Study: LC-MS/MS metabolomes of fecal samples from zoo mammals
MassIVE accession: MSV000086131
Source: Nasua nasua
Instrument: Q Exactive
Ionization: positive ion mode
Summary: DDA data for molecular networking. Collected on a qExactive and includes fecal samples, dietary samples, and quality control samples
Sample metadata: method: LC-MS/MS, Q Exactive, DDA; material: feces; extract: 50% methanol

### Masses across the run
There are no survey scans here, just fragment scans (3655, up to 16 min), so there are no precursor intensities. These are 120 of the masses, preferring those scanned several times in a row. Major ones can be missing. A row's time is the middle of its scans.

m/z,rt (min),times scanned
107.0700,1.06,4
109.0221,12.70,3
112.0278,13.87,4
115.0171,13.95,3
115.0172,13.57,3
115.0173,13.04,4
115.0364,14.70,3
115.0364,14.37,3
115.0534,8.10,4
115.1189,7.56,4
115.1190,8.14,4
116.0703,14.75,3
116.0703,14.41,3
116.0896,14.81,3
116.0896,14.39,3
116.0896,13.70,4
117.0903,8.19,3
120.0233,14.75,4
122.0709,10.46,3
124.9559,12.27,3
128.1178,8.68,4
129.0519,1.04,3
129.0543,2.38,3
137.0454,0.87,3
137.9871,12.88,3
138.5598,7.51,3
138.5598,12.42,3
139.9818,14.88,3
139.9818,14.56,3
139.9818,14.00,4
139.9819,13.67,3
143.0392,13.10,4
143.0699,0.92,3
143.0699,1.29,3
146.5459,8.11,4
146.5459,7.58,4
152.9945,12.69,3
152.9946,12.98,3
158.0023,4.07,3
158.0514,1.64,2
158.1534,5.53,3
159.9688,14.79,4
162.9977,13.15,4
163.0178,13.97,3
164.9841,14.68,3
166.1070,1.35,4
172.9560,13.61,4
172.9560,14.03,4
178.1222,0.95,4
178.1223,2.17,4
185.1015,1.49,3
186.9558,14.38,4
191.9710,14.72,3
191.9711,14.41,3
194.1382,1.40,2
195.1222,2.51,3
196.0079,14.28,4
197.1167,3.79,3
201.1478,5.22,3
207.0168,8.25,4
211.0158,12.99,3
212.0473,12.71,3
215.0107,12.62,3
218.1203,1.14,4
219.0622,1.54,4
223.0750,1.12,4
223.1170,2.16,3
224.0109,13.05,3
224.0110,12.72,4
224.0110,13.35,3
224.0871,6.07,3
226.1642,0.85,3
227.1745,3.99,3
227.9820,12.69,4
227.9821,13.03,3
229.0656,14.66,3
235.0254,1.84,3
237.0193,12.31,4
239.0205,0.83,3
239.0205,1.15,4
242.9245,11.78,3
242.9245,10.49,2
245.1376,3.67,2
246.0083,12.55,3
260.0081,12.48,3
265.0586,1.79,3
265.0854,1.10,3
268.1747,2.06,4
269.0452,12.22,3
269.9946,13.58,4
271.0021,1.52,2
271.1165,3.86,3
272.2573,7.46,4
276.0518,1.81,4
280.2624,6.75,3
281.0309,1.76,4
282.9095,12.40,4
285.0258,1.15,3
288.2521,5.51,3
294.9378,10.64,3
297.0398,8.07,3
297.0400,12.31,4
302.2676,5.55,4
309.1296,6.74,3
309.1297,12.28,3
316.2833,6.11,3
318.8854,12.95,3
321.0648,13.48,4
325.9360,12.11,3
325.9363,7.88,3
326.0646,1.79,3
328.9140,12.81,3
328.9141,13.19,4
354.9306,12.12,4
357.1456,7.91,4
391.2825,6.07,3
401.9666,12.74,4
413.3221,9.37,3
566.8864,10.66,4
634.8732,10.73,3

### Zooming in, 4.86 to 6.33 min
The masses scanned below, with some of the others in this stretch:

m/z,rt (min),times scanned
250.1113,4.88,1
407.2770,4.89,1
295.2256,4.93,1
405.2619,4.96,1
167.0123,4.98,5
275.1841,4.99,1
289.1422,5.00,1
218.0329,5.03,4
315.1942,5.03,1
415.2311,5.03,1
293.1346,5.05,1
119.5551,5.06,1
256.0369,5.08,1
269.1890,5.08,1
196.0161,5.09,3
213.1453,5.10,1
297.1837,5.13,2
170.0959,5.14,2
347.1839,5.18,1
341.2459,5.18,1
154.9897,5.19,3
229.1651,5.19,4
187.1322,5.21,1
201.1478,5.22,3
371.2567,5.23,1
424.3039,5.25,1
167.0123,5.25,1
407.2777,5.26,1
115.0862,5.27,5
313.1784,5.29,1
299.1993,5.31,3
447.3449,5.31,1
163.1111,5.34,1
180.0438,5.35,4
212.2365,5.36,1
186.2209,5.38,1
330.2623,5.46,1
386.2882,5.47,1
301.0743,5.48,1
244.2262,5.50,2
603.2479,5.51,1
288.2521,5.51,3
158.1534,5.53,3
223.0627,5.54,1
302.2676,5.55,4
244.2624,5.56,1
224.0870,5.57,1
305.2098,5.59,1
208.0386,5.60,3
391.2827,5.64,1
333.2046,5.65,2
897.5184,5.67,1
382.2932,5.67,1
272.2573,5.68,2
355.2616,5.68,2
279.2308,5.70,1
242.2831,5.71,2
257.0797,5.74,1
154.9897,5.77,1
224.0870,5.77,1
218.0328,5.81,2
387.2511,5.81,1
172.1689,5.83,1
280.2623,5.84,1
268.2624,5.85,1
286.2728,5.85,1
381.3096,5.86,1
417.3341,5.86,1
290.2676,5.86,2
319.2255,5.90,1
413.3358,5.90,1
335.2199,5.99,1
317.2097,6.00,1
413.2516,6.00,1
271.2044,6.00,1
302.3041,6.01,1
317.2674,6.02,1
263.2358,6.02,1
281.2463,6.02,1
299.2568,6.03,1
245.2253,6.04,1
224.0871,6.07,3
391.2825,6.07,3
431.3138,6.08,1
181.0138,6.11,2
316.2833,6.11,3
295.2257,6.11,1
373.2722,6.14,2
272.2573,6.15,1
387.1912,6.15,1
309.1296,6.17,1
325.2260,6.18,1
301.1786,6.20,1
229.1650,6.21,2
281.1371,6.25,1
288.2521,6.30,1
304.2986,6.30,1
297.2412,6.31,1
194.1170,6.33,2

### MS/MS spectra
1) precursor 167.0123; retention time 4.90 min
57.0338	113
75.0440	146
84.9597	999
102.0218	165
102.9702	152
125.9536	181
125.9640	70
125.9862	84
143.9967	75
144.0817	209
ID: Likely calcium adduct ion: CaC5H7N2O2+. Confidence 0.60.

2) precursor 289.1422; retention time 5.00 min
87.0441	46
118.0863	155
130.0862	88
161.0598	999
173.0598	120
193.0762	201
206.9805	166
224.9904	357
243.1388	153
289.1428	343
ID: Mass differences fit CH2O2 to 243.1388. Low-mass fragments fit 130.0862 C6H12NO2+, 118.0863 C5H12NO2+. No confident formula. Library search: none.

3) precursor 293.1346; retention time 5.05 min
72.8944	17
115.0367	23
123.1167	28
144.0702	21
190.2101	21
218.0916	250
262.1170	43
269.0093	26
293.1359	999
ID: Ion formula probably C14H22NaO5+. Confidence 0.71.
Peak formulas, by exact mass: 115.0367 C3H8NaO3+; 123.1167 C9H15+; 218.0916 C11H15NaO3+•; 262.1170 C13H19NaO4+•; 293.1359 C14H22NaO5+ precursor
Structure candidates for C14H22O5 [M+Na]+, most likely first: 1-[(2S)-1,1-dimethoxypropan-2-yl]-2,4,5-trimethoxybenzene, COc1cc(OC)c(C(C)C(OC)OC)cc1OC: 39%; none of these: 61%

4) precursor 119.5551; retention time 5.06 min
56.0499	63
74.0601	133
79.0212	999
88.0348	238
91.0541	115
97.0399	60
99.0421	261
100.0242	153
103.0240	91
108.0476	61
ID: No confident formula. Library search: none.

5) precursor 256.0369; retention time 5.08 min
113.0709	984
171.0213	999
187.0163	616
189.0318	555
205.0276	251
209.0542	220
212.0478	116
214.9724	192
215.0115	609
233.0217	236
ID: Mass differences fit CO2 to 212.0478. Low-mass fragments fit 113.0709 C5H9N2O+. No confident formula. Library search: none.

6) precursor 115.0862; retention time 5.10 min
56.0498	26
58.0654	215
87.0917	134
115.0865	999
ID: Tentatively 1,3-Dimethyl-2-imidazolidinone, CN1CCN(C)C1=O (C5H10N2O, [M+H]+). Confidence 0.68.
Peak formulas, by exact mass: 56.0498 C3H6N+ loss of C2H5NO; 58.0654 C3H8N+ loss of C2H3NO; 87.0917 C4H11N2+ loss of CO; 115.0865 C5H11N2O+ precursor
Structure candidates for C5H10N2O [M+H]+, most likely first: 1,3-Dimethyl-2-imidazolidinone, CN1CCN(C)C1=O: 68%; 1-methylpiperazin-2-one, CN1CCNCC1=O: 7%; none of these: 25%

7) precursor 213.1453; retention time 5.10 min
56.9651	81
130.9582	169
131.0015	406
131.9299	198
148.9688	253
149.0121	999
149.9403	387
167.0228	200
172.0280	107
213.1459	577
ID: Likely inorganic or metal-containing ion. This scan alone may not settle the call. Confidence 0.77.

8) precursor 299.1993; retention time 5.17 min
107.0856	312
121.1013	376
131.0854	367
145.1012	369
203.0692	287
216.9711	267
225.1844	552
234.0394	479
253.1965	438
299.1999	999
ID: Composition C20H27O2+; not identified further.

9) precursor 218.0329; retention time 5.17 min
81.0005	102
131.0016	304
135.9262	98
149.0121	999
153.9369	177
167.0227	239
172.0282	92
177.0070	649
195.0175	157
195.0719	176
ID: Likely metal adduct ion. Confidence 0.84.

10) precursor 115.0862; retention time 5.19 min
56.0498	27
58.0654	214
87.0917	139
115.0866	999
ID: Tentatively 1,3-Dimethyl-2-imidazolidinone, CN1CCN(C)C1=O (C5H10N2O, [M+H]+). Confidence 0.68.
Peak formulas, by exact mass: 56.0498 C3H6N+ loss of C2H5NO; 58.0654 C3H8N+ loss of C2H3NO; 87.0917 C4H11N2+ loss of CO; 115.0866 C5H11N2O+ precursor
Structure candidates for C5H10N2O [M+H]+, most likely first: 1,3-Dimethyl-2-imidazolidinone, CN1CCN(C)C1=O: 68%; 1-methylpiperazin-2-one, CN1CCNCC1=O: 7%; none of these: 25%

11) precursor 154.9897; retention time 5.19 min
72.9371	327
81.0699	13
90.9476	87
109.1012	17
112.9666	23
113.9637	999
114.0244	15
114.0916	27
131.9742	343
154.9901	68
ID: Likely inorganic or metal-containing ion. Confidence 0.80.

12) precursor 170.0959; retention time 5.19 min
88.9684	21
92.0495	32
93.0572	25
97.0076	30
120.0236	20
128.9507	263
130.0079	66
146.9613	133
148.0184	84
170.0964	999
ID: Ion formula probably C12H12N+.

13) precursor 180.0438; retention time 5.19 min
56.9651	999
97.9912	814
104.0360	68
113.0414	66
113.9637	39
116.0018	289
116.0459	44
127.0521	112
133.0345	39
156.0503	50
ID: Likely calcium adduct ion: CaC6H10N3O+. Confidence 0.94.

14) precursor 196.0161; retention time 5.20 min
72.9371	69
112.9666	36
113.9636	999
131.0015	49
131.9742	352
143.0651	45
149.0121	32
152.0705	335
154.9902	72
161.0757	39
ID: Likely iron adduct ion: FeC6H10N3O+. Confidence 0.86.

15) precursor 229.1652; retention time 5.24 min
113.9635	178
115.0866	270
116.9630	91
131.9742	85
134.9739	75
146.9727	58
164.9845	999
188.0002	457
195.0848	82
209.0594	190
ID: Composition C10H21N4O2+; not identified further. This scan alone may not settle the call. Some main peaks are unassigned, so the spectrum may be mixed.

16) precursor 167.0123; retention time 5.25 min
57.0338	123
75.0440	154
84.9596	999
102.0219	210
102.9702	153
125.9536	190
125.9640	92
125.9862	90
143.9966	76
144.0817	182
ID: Likely calcium adduct ion: CaC5H7N2O2+. Confidence 0.60.

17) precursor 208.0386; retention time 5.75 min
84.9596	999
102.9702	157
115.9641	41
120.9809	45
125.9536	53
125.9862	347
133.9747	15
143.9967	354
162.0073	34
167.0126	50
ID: Likely calcium adduct ion: CaC7H10N3O2+. Confidence 0.80.

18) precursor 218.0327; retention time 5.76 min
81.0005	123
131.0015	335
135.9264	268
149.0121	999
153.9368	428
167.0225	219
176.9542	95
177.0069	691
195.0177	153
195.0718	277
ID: Likely metal adduct ion. This scan alone may not settle the call. Confidence 0.81.

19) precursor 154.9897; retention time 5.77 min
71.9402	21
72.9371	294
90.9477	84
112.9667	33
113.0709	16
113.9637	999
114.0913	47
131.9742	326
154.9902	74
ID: Likely inorganic or metal-containing ion. Confidence 0.80.

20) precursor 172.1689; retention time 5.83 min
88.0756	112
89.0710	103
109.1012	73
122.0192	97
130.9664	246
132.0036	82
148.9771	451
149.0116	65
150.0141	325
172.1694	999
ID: Likely formula C10H21NO ([M+H]+, ion C10H22NO+).

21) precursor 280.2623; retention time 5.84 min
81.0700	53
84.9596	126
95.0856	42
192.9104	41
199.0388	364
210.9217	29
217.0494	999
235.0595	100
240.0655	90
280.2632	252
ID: Ion formula probably C18H34NO+. This scan alone may not settle the call. Some main peaks are unassigned, so the spectrum may be mixed.

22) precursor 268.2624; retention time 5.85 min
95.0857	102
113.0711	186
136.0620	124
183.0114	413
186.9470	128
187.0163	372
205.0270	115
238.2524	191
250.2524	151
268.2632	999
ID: Composition C17H34NO+; not identified further. This scan alone may not settle the call.

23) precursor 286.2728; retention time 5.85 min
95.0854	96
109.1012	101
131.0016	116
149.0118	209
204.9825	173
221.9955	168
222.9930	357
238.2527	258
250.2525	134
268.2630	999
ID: Likely formula C17H35NO2 ([M+H]+, ion C17H36NO2+). Confidence 0.78.
Peak formulas, by exact mass: 95.0854 C7H11+; 109.1012 C8H13+; 238.2527 C16H32N+ loss of CH4O2; 250.2525 C17H32N+ loss of 2 H2O; 268.2630 C17H34NO+ loss of H2O

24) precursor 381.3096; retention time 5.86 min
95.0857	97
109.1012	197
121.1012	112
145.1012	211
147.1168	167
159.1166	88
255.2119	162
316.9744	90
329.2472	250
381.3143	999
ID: Low-mass fragments fit 159.1166 C12H15+, 147.1168 C11H15+, 145.1012 C11H13+, 121.1012 C9H13+, 109.1012 C8H13+, 95.0857 C7H11+. Ranked ion formulas (unconfirmed): C22H41N2O3+ 0.19. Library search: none.

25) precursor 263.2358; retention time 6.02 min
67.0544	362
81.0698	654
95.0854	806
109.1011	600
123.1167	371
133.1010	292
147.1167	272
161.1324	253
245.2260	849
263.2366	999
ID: Composition C18H31O+; not identified further. Confidence 1.00.
Peak formulas, by exact mass: 67.0544 C5H7+; 81.0698 C6H9+; 95.0854 C7H11+; 109.1011 C8H13+; 123.1167 C9H15+; 133.1010 C10H13+; 147.1167 C11H15+; 161.1324 C12H17+; 245.2260 C18H29+ loss of H2O; 263.2366 C18H31O+ precursor

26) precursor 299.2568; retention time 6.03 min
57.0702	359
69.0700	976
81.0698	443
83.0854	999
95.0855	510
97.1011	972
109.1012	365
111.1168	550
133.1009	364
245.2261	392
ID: Composition C18H35O3+; not identified further. Confidence 1.00.
Peak formulas, by exact mass: 57.0702 C4H9+; 69.0700 C5H9+; 81.0698 C6H9+; 83.0854 C6H11+; 95.0855 C7H11+; 97.1011 C7H13+; 109.1012 C8H13+; 111.1168 C8H15+; 133.1009 C10H13+; 245.2261 C18H29+ loss of 3 H2O

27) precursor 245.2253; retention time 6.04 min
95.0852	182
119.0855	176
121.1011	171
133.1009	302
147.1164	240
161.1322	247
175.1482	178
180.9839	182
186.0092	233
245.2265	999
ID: Composition C18H29+; not identified further. Confidence 1.00.
Peak formulas, by exact mass: 95.0852 C7H11+; 119.0855 C9H11+; 121.1011 C9H13+; 133.1009 C10H13+; 147.1164 C11H15+ loss of C7H14; 161.1322 C12H17+ loss of C6H12; 175.1482 C13H19+ loss of C5H10; 245.2265 C18H29+ precursor
Structure candidates for C18H30O [M+H-H2O]+, most likely first: octadeca-7,9,12,15-tetraen-6-ol, CCC=CCC=CCC=CC=CC(O)CCCCC: 44%; octadeca-3,6,10,12-tetraen-9-ol, CCC=CCC=CCC(O)C=CC=CCCCCC: 6%; octadeca-4,6,9,12-tetraen-3-ol, CCCCCC=CCC=CCC=CC=CC(O)CC: 4%; none of these: 46%

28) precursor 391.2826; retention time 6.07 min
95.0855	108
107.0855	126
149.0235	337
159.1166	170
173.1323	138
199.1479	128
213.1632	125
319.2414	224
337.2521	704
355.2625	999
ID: Likely formula C24H38O4 ([M+H]+, ion C24H39O4+). Confidence 0.75.
Peak formulas, by exact mass: 95.0855 C7H11+; 107.0855 C8H11+; 149.0235 C8H5O3+; 159.1166 C12H15+; 173.1323 C13H17+; 199.1479 C15H19+; 213.1632 C16H21+; 319.2414 C24H31+; 337.2521 C24H33O+ loss of 3 H2O; 355.2625 C24H35O2+ loss of 2 H2O
Structure candidates for C24H38O4 [M+H]+, most likely first: CC(CCC(=O)O)C1CCC2C3CC(=O)C4CC(O)CCC4(C)C3CCC12C: 9%; 3beta,7beta-Dihydroxychol-5-en-24-oic Acid, CC(CCC(=O)O)C1CCC2C3C(O)C=C4CC(O)CCC4(C)C3CCC12C: 5%; none of these: 86%

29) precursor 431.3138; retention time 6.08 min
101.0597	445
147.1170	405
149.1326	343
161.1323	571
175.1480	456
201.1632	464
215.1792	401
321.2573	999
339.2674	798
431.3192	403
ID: Composition C27H43O4+; not identified further. Confidence 0.99.
Peak formulas, by exact mass: 101.0597 C5H9O2+; 147.1170 C11H15+; 149.1326 C11H17+; 161.1323 C12H17+; 175.1480 C13H19+; 201.1632 C15H21+; 215.1792 C16H23+; 321.2573 C24H33+; 339.2674 C24H35O+ loss of C3H8O3; 431.3192 C27H43O4+ precursor

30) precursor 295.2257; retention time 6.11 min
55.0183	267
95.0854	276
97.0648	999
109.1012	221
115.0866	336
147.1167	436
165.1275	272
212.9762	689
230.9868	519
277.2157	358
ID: Composition C18H31O3+; not identified further. Confidence 1.00.
Peak formulas, by exact mass: 55.0183 C3H3O+; 95.0854 C7H11+; 97.0648 C6H9O+; 109.1012 C8H13+; 147.1167 C11H15+; 165.1275 C11H17O+; 277.2157 C18H29O2+ loss of H2O

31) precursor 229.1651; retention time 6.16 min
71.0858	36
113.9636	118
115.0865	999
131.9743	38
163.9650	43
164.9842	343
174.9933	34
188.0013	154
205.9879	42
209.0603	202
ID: Composition C10H21N4O2+; not identified further. Confidence 0.99.
Peak formulas, by exact mass: 115.0865 C5H11N2O+

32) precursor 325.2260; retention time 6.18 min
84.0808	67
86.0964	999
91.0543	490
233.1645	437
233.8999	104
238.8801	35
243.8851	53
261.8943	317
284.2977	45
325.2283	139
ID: Composition C21H29N2O+; not identified further. Confidence 1.00. Class: Carboxylic acids and derivatives.
Peak formulas, by exact mass: 84.0808 C5H10N+; 86.0964 C5H12N+; 91.0543 C7H7+; 233.1645 C14H21N2O+ loss of C7H8; 325.2283 C21H29N2O+ precursor

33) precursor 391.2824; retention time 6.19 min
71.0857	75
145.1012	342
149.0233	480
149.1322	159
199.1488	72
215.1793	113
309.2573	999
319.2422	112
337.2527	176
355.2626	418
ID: Level 3: C24H38O4 | [M+H]+ | 12-Ketolithocholic acid or isomer | CC(CCC(=O)O)C1CCC2C3CCC4CC(O)CCC4(C)C3CC(=O)C12C.
Peak formulas, by exact mass: 145.1012 C11H13+; 149.0233 C8H5O3+; 149.1322 C11H17+; 199.1488 C15H19+; 215.1793 C16H23+; 309.2573 C23H33+; 319.2422 C24H31+; 337.2527 C24H33O+ loss of 3 H2O; 355.2626 C24H35O2+ loss of 2 H2O

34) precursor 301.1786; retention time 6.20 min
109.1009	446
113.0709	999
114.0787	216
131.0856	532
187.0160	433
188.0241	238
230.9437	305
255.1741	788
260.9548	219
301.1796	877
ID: Likely formula C19H24O3 ([M+H]+, ion C19H25O3+). Some main peaks are unassigned, so the spectrum may be mixed.

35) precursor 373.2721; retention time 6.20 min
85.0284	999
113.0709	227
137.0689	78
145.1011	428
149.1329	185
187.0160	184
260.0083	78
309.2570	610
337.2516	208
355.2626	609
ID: Comes out with scan 33, and the two masses fit one molecule, C24H38O4, as [M+H]+ there and [M+H-H2O]+ here. The ion is then C24H37O3+.
Peak formulas, by exact mass: 85.0284 C4H5O2+; 145.1011 C11H13+; 149.1329 C11H17+; 309.2570 C23H33+ loss of CH2O2 + H2O; 337.2516 C24H33O+ loss of 2 H2O; 355.2626 C24H35O2+ loss of H2O

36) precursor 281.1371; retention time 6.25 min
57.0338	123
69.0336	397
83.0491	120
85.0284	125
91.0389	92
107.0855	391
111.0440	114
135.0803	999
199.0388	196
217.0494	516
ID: Composition C15H21O5+; not identified further. Confidence 0.99.
Peak formulas, by exact mass: 57.0338 C3H5O+; 69.0336 C4H5O+; 83.0491 C5H7O+; 85.0284 C4H5O2+; 91.0389 C3H7O3+; 107.0855 C8H11+; 111.0440 C6H7O2+; 135.0803 C9H11O+

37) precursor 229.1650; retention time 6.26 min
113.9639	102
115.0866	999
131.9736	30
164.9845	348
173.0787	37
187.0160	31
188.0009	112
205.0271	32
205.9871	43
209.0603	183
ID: Composition C10H21N4O2+; not identified further. Confidence 0.99.
Peak formulas, by exact mass: 115.0866 C5H11N2O+

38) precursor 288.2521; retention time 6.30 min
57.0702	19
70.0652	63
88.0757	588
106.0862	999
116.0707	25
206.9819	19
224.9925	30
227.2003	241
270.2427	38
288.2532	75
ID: [M+H]+, C16H33NO3, CCCCCCCCCCCC(=O)N(CCO)CCO, Lauryl diethanolamide [level 2] Chain isomers are possible.
Peak formulas, by exact mass: 70.0652 C4H8N+; 88.0757 C4H10NO+; 106.0862 C4H12NO2+; 227.2003 C14H27O2+ loss of C2H7NO; 270.2427 C16H32NO2+ loss of H2O; 288.2532 C16H34NO3+ precursor

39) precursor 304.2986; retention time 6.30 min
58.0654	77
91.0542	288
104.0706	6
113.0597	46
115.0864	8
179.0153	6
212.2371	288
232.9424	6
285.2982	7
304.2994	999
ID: Benzododecinium, CCCCCCCCCCCC[N+](C)(C)Cc1ccccc1 or a close isomer (C21H38N, [M]+). Confidence 0.96.
Peak formulas, by exact mass: 58.0654 C3H8N+; 91.0542 C7H7+; 212.2371 C14H30N+ loss of C7H8; 304.2994 C21H38N+ precursor

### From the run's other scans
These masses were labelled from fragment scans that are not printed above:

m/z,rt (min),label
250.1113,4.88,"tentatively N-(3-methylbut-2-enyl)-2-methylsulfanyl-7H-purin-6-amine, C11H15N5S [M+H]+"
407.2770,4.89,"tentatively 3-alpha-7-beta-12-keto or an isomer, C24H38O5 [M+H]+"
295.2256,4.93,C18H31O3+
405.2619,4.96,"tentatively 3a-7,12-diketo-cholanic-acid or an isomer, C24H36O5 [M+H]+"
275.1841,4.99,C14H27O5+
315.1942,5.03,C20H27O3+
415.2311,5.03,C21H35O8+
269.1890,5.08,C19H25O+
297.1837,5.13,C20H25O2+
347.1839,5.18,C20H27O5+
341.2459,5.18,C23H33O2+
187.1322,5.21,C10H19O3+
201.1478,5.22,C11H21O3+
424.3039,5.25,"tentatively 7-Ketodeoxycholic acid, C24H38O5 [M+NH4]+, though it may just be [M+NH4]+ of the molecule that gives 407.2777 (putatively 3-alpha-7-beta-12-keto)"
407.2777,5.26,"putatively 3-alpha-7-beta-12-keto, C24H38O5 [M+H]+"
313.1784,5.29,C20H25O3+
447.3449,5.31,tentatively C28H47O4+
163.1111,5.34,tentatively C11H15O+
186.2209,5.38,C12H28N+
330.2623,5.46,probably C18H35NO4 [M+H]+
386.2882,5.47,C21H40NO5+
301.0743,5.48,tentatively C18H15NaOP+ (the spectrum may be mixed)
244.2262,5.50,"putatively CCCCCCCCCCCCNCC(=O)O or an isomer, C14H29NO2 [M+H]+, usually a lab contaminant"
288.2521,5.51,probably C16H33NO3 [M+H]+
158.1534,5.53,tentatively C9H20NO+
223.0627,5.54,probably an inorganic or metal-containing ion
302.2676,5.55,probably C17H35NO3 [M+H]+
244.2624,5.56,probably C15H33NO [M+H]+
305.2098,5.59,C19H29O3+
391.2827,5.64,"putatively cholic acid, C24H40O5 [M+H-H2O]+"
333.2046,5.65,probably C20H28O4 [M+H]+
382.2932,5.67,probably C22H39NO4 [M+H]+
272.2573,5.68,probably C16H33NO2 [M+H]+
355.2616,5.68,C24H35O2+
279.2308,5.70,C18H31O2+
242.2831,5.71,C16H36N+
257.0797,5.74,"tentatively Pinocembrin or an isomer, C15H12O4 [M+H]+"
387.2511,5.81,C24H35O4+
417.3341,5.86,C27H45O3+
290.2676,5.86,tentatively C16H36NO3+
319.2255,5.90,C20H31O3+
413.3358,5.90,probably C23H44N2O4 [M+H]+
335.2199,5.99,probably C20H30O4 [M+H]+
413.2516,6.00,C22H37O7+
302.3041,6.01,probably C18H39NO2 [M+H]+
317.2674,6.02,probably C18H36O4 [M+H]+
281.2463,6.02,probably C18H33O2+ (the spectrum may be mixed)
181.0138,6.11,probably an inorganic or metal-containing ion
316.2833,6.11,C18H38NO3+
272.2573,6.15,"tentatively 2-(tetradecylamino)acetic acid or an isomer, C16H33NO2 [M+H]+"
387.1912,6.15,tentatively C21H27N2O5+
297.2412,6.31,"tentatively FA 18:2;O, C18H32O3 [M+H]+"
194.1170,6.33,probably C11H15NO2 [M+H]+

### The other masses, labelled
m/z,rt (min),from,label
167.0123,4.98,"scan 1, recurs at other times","probably a calcium adduct ion (perhaps background, or a peak's tail)"
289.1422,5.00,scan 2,unknown
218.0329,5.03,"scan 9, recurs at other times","probably a metal adduct ion (perhaps background, or a peak's tail)"
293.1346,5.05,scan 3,tentatively C14H22NaO5+
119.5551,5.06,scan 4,unknown
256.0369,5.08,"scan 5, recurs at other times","unknown (perhaps background, or a peak's tail)"
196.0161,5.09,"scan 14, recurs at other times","probably an iron adduct ion (perhaps background, or a peak's tail)"
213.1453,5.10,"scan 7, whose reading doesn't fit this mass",unknown
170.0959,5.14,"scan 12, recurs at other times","tentatively C12H12N+ (perhaps background, or a peak's tail)"
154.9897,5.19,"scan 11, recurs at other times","probably an inorganic or metal-containing ion (perhaps background, or a peak's tail)"
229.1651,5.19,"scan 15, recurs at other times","probably C10H21N4O2+ (the spectrum may be mixed) (perhaps background, or a peak's tail)"
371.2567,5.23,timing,probably [M+H-2H2O]+ of the molecule that gives 407.2777 (putatively 3-alpha-7-beta-12-keto)
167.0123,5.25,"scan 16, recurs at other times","probably a calcium adduct ion (perhaps background, or a peak's tail)"
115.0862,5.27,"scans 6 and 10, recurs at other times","tentatively 1,3-Dimethyl-2-imidazolidinone, C5H10N2O [M+H]+ (perhaps background, or a peak's tail)"
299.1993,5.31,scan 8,probably C20H27O2+
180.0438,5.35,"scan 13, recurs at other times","probably a calcium adduct ion (perhaps background, or a peak's tail)"
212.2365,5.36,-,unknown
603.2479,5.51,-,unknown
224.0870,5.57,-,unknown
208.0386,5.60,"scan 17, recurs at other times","probably a calcium adduct ion (perhaps background, or a peak's tail)"
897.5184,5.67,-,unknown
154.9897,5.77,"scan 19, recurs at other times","probably an inorganic or metal-containing ion (perhaps background, or a peak's tail)"
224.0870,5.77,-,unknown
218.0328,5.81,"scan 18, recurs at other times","probably a metal adduct ion (perhaps background, or a peak's tail)"
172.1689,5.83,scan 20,probably C10H21NO [M+H]+
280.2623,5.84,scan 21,tentatively C18H34NO+ (the spectrum may be mixed)
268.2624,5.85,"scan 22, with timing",probably [M+H-H2O]+ of the molecule that gives 286.2728 (C17H35NO2)
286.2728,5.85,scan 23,probably C17H35NO2 [M+H]+
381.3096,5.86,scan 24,unknown
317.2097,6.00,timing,probably [M+H-H2O]+ of the molecule that gives 335.2199 (C20H30O4)
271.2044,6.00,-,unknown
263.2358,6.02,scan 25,C18H31O+
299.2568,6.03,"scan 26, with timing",probably [M+H-H2O]+ of the molecule that gives 317.2674 (C18H36O4)
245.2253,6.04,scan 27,C18H29+
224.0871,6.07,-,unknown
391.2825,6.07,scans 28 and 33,"tentatively 12-Ketolithocholic acid or an isomer, C24H38O4 [M+H]+"
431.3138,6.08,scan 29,C27H43O4+
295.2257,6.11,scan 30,C18H31O3+
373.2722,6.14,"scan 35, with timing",probably [M+H-H2O]+ of the molecule that gives 391.2825 (tentatively 12-Ketolithocholic acid or an isomer)
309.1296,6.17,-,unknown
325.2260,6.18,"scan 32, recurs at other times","C21H29N2O+ (perhaps background, or a peak's tail)"
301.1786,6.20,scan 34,probably C19H24O3 [M+H]+ (the spectrum may be mixed)
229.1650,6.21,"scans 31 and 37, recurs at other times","C10H21N4O2+ (perhaps background, or a peak's tail)"
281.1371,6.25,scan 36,C15H21O5+
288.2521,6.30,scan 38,"putatively Lauryl diethanolamide or an isomer, C16H33NO3 [M+H]+, usually a lab contaminant"
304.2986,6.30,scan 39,"Benzododecinium or an isomer, C21H38N [M]+, usually a lab contaminant"

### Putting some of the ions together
- At 5.26 min, 2 masses probably come from one molecule, putatively 3-alpha-7-beta-12-keto (C24H38O5): 407.2777 [M+H]+ and 371.2567 [M+H-2H2O]+.
- At 5.85 min, 2 masses probably come from one molecule, C17H35NO2: 286.2728 [M+H]+ and 268.2624 [M+H-H2O]+.
- At 5.99 min, 2 masses probably come from one molecule, C20H30O4: 335.2199 [M+H]+ and 317.2097 [M+H-H2O]+.
- At 6.02 min, 2 masses probably come from one molecule, C18H36O4: 317.2674 [M+H]+ and 299.2568 [M+H-H2O]+.
- At 6.07 min, 2 masses probably come from one molecule, tentatively 12-Ketolithocholic acid or an isomer (C24H38O4): 391.2825 [M+H]+ and 373.2722 [M+H-H2O]+.